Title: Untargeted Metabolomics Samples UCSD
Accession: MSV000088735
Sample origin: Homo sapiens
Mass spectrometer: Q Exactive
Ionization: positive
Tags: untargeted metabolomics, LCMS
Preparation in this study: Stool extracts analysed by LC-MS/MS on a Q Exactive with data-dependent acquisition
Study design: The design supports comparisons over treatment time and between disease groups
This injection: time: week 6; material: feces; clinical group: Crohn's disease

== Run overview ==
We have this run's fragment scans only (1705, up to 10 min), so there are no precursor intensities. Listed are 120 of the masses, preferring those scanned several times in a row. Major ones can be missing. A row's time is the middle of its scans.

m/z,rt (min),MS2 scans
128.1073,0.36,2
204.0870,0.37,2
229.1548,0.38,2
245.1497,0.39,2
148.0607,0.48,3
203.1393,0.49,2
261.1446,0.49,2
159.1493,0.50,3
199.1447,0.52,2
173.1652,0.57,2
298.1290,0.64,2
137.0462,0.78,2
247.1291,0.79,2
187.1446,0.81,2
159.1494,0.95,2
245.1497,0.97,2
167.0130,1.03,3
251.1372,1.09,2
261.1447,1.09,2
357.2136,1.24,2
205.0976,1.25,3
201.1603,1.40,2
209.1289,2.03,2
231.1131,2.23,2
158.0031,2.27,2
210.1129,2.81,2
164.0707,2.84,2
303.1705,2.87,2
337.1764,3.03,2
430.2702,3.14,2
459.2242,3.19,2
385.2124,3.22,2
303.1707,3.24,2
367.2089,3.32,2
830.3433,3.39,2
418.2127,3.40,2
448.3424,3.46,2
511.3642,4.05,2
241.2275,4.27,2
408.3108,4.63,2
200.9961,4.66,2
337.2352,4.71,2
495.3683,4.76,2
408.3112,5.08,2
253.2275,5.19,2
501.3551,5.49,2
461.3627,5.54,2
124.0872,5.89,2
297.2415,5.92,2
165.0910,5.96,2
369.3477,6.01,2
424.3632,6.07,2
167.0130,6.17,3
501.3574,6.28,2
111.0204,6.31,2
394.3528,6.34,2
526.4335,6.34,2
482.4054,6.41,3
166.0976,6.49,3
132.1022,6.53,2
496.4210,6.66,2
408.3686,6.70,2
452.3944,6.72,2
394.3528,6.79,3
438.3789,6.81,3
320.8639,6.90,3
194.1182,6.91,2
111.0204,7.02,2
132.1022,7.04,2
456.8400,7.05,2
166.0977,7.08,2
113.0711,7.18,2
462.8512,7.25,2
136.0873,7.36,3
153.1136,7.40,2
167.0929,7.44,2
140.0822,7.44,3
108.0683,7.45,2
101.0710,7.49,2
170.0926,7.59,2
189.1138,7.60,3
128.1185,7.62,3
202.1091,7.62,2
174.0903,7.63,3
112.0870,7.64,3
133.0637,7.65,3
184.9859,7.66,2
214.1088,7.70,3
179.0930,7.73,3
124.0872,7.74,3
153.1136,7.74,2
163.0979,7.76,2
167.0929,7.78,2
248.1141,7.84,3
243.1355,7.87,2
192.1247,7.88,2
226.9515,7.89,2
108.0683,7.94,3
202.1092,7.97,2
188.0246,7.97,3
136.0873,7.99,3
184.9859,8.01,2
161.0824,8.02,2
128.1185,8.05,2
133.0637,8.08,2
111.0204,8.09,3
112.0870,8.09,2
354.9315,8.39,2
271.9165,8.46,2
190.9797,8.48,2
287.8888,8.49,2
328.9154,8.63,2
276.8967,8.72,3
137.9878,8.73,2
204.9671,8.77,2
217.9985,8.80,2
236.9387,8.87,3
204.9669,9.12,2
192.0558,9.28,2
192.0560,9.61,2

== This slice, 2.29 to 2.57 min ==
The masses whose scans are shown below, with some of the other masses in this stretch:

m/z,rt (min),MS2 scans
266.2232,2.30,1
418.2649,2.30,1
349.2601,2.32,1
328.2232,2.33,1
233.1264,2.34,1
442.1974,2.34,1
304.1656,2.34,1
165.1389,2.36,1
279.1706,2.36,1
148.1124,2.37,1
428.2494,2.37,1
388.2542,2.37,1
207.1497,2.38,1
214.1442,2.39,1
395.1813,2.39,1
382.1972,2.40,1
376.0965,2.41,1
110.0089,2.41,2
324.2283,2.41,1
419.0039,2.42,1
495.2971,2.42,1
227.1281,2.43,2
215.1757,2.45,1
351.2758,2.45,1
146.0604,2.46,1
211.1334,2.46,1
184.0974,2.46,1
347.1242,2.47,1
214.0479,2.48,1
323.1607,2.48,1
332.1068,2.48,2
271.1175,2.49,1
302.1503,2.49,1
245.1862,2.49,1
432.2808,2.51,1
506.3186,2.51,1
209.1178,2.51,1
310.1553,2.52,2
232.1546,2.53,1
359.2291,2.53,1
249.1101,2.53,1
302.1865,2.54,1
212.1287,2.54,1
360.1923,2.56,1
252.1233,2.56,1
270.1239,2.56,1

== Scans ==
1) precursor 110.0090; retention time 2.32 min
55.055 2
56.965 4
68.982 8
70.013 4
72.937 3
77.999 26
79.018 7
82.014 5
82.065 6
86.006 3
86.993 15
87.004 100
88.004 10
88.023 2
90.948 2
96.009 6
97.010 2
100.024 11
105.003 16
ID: Reads as magnesium adduct ion (MgC3H4NO2+).

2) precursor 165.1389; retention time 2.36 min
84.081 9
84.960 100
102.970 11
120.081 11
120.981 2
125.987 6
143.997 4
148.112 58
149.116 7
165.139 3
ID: The ion is C10H17N2+. Some main peaks are unassigned, so the spectrum may be mixed.

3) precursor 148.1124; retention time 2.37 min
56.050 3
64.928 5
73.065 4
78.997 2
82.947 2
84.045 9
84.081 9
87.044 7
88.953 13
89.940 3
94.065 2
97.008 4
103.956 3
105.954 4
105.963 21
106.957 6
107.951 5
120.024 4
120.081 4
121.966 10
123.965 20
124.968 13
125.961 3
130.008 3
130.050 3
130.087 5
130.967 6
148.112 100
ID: The ion is C10H14N+. This ion alone may not settle the call.

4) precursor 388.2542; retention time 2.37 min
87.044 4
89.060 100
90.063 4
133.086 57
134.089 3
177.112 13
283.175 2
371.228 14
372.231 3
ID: [M+NH4]+ of C16H34O9, probably Octaethylene glycol, OCCOCCOCCOCCOCCOCCOCCOCCO.
Structure candidates for C16H34O9 [M+NH4]+, most likely first: Octaethylene glycol, OCCOCCOCCOCCOCCOCCOCCOCCO: 0.90 | not listed: 0.10
Fragment ions: 89.060: C4H9O2+ (piece *CCOCCO) | 133.086: C6H13O3+ (piece *CCOCCOCCO) | 177.112: C8H17O4+ (piece *CCOCCOCCOCCO) | 371.228: C16H35O9+ loss of NH3

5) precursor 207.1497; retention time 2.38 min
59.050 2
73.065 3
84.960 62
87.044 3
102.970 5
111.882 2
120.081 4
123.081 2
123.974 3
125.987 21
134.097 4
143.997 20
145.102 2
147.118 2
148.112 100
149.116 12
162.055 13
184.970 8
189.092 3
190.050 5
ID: Best ion formula, uncertain: C12H19N2O+. The call may need more than this one scan. Some main peaks are unassigned, so the spectrum may be mixed.

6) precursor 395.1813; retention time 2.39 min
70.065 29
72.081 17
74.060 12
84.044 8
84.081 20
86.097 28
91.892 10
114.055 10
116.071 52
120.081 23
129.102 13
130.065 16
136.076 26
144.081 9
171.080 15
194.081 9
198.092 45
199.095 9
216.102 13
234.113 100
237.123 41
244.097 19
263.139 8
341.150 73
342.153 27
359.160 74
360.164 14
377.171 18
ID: Likely formula C19H26N2O7 ([M+H]+, ion C19H27N2O7+).
Fragment ions: 70.065: C4H8N+ | 72.081: C4H10N+ | 74.060: C3H8NO+ | 84.044: C4H6NO+ | 84.081: C5H10N+ | 86.097: C5H12N+ | 114.055: C5H8NO2+ | 116.071: C5H10NO2+ | 120.081: C8H10N+ | 129.102: C6H13N2O+ | 130.065: C9H8N+ | 136.076: C8H10NO+ | 144.081: C10H10N+ | 171.080: C12H11O+ | 194.081: C10H12NO3+ | 198.092: C13H12NO+ | 216.102: C13H14NO2+ | 234.113: C13H16NO3+ | 237.123: C12H17N2O3+ | 244.097: C14H14NO3+ | 263.139: C14H19N2O3+ | 341.150: C19H21N2O4+ loss of 3 H2O | 359.160: C19H23N2O5+ loss of 2 H2O | 377.171: C19H25N2O6+ loss of H2O

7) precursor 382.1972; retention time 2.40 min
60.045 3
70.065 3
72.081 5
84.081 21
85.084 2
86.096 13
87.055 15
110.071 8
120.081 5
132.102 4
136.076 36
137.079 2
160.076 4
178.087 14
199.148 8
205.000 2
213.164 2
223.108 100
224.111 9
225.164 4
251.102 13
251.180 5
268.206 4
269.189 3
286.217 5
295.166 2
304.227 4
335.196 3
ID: Tentatively Ser-Tyr-Ile, CCC(C)C(NC(=O)C(Cc1ccc(O)cc1)NC(=O)C(N)CO)C(=O)O or a related isomer (C18H27N3O6, [M+H]+).
Structure candidates for C18H27N3O6 [M+H]+, most likely first: Ser-Tyr-Ile, CCC(C)C(NC(=O)C(Cc1ccc(O)cc1)NC(=O)C(N)CO)C(=O)O: 0.17 | Ser-Tyr-Leu, CC(C)CC(NC(=O)C(Cc1ccc(O)cc1)NC(=O)C(N)CO)C(=O)O: 0.13 | not listed: 0.70
Fragment ions: 72.081: C4H10N+ | 84.081: C5H10N+ | 86.096: C5H12N+ | 87.055: C3H7N2O+ | 110.071: C5H8N3+ | 120.081: C8H10N+ | 136.076: C8H10NO+ | 160.076: C10H10NO+ | 178.087: C10H12NO2+ | 199.148: C15H19+ | 223.108: C11H15N2O3+ | 251.102: C12H15N2O4+

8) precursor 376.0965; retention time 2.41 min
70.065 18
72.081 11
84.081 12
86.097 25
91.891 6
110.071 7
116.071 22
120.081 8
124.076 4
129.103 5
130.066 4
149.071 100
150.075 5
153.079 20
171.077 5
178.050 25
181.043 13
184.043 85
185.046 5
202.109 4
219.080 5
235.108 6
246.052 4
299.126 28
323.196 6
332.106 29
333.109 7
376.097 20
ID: Tentatively COc1ccc2nc(S(=O)Cc3ncc(C(=O)O)c(OC)c3C)[nH]c2c1 (C17H17N3O5S, [M+H]+).
Structure candidates for C17H17N3O5S [M+H]+, most likely first: COc1ccc2nc(S(=O)Cc3ncc(C(=O)O)c(OC)c3C)[nH]c2c1: 0.56 | not listed: 0.44
Fragment ions: 70.065: C4H8N+ | 72.081: C4H10N+ | 84.081: C5H10N+ | 86.097: C5H12N+ | 110.071: C5H8N3+ | 116.071: C5H10NO2+ | 120.081: C8H10N+ | 124.076: C7H10NO+ | 149.071: C8H9N2O+ | 153.079: C8H11NO2+• | 171.077: C7H11N2O3+ | 178.050: C9H8NO3+ | 181.043: C8H9N2OS+ | 184.043: C8H10NO2S+ | 235.108: C12H15N2O3+ | 299.126: C16H17N3O3+• | 332.106: C16H18N3O3S+ loss of CO2 | 376.097: C17H18N3O5S+ (precursor)

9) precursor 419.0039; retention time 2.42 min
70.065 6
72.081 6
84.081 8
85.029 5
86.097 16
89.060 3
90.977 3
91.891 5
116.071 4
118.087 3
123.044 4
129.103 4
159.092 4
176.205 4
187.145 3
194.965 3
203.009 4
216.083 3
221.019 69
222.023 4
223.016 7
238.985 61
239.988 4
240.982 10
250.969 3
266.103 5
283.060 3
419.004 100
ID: Small ions: 159.092 C10H11N2+, 129.103 C6H13N2O+, 123.044 C7H7O2+, 116.071 C5H10NO2+, 86.097 C5H12N+, 85.029 C4H5O2+, 84.081 C5H10N+, 72.081 C4H10N+, 70.065 C4H8N+.

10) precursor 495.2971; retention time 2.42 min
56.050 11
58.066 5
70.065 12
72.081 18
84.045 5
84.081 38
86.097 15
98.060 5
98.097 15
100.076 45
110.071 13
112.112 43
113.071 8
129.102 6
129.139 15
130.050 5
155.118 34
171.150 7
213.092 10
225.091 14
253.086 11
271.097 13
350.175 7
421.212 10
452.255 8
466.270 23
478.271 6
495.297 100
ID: Likely formula C28H38N4O4 ([M+H]+, ion C28H39N4O4+).
Structure candidates for C28H38N4O4 [M+H]+, most likely first: O=C1CC2NCCCNCCCCN(CCCN1)C(=O)CCc1ccc(O)c(c1)Oc1ccc2cc1 (in silico): 0.17 | not listed: 0.83
Fragment ions: 56.050: C3H6N+ | 58.066: C3H8N+ | 70.065: C4H8N+ | 72.081: C4H10N+ | 84.045: C4H6NO+ | 84.081: C5H10N+ | 86.097: C5H12N+ | 98.060: C5H8NO+ | 98.097: C6H12N+ | 100.076: C5H10NO+ | 110.071: C5H8N3+ | 112.112: C7H14N+ | 113.071: C5H9N2O+ | 129.102: C6H13N2O+ | 129.139: C7H17N2+ | 130.050: C5H8NO3+ | 155.118: C8H15N2O+ | 171.150: C9H19N2O+ | 213.092: C14H13O2+ | 225.091: C15H13O2+ | 253.086: C16H13O3+ | 271.097: C16H15O4+ | 350.175: C22H24NO3+ | 421.212: C25H29N2O4+ loss of C3H10N2 | 452.255: C26H34N3O4+ loss of C2H5N | 466.270: C27H36N3O4+ loss of CH3N | 478.271: C28H36N3O4+ loss of NH3 | 495.297: C28H39N4O4+ (precursor)

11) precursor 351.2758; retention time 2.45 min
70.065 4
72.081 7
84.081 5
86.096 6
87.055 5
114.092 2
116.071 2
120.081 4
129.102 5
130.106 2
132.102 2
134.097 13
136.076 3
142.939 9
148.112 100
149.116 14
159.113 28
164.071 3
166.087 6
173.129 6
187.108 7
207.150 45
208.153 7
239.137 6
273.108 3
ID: Small ions: 173.129 C8H17N2O2+, 159.113 C7H15N2O2+, 148.112 C10H14N+, 134.097 C9H12N+, 129.102 C6H13N2O+, 86.096 C5H12N+, 84.081 C5H10N+, 72.081 C4H10N+. Candidate ion formulas, none certain: C19H35N4O2+ 0.28.

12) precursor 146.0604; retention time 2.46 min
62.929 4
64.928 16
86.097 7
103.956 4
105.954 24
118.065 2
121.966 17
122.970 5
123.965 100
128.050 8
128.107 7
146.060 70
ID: Best ion formula, uncertain: C9H8NO+. Some main peaks are unassigned, so the spectrum may be mixed.

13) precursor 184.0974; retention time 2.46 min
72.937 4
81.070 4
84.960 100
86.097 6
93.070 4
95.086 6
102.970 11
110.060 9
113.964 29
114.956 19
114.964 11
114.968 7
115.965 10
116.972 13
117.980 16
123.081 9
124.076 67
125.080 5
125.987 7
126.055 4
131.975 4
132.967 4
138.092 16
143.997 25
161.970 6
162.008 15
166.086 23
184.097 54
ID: The ion is C9H14NO3+. This scan alone may not settle the call. Some main peaks are unassigned, so the spectrum may be mixed.

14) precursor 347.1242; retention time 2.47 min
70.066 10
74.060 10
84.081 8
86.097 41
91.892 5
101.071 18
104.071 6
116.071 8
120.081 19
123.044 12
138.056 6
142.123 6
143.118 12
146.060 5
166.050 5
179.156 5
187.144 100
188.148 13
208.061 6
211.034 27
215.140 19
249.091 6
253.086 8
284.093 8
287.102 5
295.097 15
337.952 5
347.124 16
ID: The ion is C17H19N2O6+. This scan alone may not settle the call.

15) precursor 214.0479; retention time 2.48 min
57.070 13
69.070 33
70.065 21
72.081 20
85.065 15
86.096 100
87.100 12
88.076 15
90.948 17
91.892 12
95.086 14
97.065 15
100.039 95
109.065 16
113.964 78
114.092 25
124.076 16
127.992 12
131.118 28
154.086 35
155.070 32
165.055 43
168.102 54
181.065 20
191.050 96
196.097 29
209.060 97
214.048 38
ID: Best ion formula, uncertain: C10H9NNaO3+. This ion alone may not settle the call. Some main peaks are unassigned, so the spectrum may be mixed.

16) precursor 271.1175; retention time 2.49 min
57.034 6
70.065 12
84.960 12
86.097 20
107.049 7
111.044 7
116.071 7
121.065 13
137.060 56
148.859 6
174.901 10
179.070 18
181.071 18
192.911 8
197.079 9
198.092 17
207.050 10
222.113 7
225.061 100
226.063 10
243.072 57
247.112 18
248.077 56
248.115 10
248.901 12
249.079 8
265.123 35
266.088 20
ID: Small ions: 137.060 C8H9O2+, 121.065 C8H9O+, 116.071 C5H10NO2+, 111.044 C6H7O2+, 107.049 C7H7O+, 86.097 C5H12N+, 70.065 C4H8N+, 57.034 C3H5O+.

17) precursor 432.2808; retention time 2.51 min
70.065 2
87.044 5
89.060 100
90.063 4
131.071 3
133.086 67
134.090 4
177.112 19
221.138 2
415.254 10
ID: [M+NH4]+ of C18H38O10, probably Nonaethylene glycol, OCCOCCOCCOCCOCCOCCOCCOCCOCCO.
Structure candidates for C18H38O10 [M+NH4]+, most likely first: Nonaethylene glycol, OCCOCCOCCOCCOCCOCCOCCOCCOCCO: 0.88 | not listed: 0.12
Fragment ions: 87.044: C4H7O2+ | 89.060: C4H9O2+ (piece *CCOCCO) | 133.086: C6H13O3+ (piece *CCOCCOCCO) | 177.112: C8H17O4+ (piece *CCOCCOCCOCCO) | 415.254: C18H39O10+ loss of NH3

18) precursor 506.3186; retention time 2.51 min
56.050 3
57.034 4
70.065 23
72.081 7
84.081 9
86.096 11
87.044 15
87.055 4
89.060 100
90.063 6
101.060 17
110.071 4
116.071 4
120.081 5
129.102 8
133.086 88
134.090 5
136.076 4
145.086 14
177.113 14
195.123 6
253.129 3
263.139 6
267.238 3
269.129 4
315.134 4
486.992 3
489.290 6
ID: Best ion formula, uncertain: C21H48NO12+.
Fragment ions: 57.034: C3H5O+ | 87.044: C4H7O2+ | 89.060: C4H9O2+ | 101.060: C5H9O2+ | 133.086: C6H13O3+ | 145.086: C7H13O3+ | 177.113: C8H17O4+ | 195.123: C8H19O5+ | 489.290: C21H45O12+ loss of NH3

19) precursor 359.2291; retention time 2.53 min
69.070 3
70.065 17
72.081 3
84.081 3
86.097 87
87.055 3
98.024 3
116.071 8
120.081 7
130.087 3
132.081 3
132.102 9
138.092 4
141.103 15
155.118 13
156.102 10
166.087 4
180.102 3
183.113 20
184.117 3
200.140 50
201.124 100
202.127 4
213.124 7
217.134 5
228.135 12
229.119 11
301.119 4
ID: Tentatively Asn-Leu-Ile, CCC(C)C(NC(=O)C(CC(C)C)NC(=O)C(N)CC(N)=O)C(=O)O or a related isomer (C16H30N4O5, [M+H]+).
Fragment ions: 70.065: C4H8N+ | 86.097: C5H12N+ | 116.071: C5H10NO2+ | 120.081: C8H10N+ | 132.102: C6H14NO2+ | 138.092: C8H12NO+ | 141.103: C7H13N2O+ | 155.118: C8H15N2O+ | 156.102: C8H14NO2+ | 183.113: C9H15N2O2+ | 200.140: C9H18N3O2+ | 201.124: C9H17N2O3+ | 213.124: C10H17N2O3+ | 217.134: C13H17N2O+ | 228.135: C10H18N3O3+ | 229.119: C10H17N2O4+

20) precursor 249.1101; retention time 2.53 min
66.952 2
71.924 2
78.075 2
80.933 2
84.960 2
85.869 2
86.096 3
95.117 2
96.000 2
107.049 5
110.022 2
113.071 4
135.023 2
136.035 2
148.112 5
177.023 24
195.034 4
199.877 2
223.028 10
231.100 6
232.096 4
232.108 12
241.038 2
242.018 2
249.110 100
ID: Losses from the precursor: H2O to 231.100. Small ions: 113.071 C5H9N2O+, 107.049 C7H7O+, 86.096 C5H12N+.

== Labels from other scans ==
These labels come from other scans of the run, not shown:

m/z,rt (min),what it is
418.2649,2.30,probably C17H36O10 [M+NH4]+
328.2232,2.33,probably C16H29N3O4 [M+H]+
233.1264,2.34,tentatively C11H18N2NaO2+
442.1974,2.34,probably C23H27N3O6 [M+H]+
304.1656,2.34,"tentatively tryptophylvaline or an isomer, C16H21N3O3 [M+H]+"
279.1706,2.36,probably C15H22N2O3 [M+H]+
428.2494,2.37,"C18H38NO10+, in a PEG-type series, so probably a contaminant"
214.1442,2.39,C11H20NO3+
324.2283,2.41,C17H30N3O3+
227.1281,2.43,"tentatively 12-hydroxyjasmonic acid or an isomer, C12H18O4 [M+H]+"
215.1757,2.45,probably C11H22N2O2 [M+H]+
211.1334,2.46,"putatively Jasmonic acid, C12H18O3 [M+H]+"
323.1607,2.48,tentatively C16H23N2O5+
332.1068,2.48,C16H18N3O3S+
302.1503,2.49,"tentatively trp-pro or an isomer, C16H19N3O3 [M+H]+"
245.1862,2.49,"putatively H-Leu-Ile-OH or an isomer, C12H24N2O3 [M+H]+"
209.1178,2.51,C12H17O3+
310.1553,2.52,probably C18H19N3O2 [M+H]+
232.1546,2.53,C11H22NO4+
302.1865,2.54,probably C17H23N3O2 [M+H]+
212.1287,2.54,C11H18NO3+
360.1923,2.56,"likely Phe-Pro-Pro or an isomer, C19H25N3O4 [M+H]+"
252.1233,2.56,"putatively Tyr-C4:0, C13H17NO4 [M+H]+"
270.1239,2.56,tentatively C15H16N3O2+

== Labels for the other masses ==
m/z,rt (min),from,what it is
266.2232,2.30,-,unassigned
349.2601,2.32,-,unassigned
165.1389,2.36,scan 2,probably C10H17N2+ (the spectrum may be mixed)
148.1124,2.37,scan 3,probably C10H14N+
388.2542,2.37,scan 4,"likely Octaethylene glycol, C16H34O9 [M+NH4]+, usually a lab contaminant"
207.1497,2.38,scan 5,tentatively C12H19N2O+ (the spectrum may be mixed)
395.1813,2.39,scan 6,probably C19H26N2O7 [M+H]+
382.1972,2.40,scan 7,"tentatively Ser-Tyr-Ile or an isomer, C18H27N3O6 [M+H]+"
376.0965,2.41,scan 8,"tentatively COc1ccc2nc(S(=O)Cc3ncc(C(=O)O)c(OC)c3C)[nH]c2c1, C17H17N3O5S [M+H]+"
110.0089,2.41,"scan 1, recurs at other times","probably a magnesium adduct ion (perhaps background, or a peak's tail)"
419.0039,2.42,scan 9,unassigned
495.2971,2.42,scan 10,probably C28H38N4O4 [M+H]+
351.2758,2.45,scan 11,unassigned
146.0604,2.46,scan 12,tentatively C9H8NO+ (the spectrum may be mixed)
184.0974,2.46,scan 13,probably C9H14NO3+ (the spectrum may be mixed)
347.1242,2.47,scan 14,probably C17H19N2O6+
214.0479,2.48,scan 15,tentatively C10H9NNaO3+ (the spectrum may be mixed)
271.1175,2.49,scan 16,unassigned
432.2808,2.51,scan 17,"likely Nonaethylene glycol, C18H38O10 [M+NH4]+, usually a lab contaminant"
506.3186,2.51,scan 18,tentatively C21H48NO12+
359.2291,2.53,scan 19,"tentatively Asn-Leu-Ile or an isomer, C16H30N4O5 [M+H]+"
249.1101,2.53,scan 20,unassigned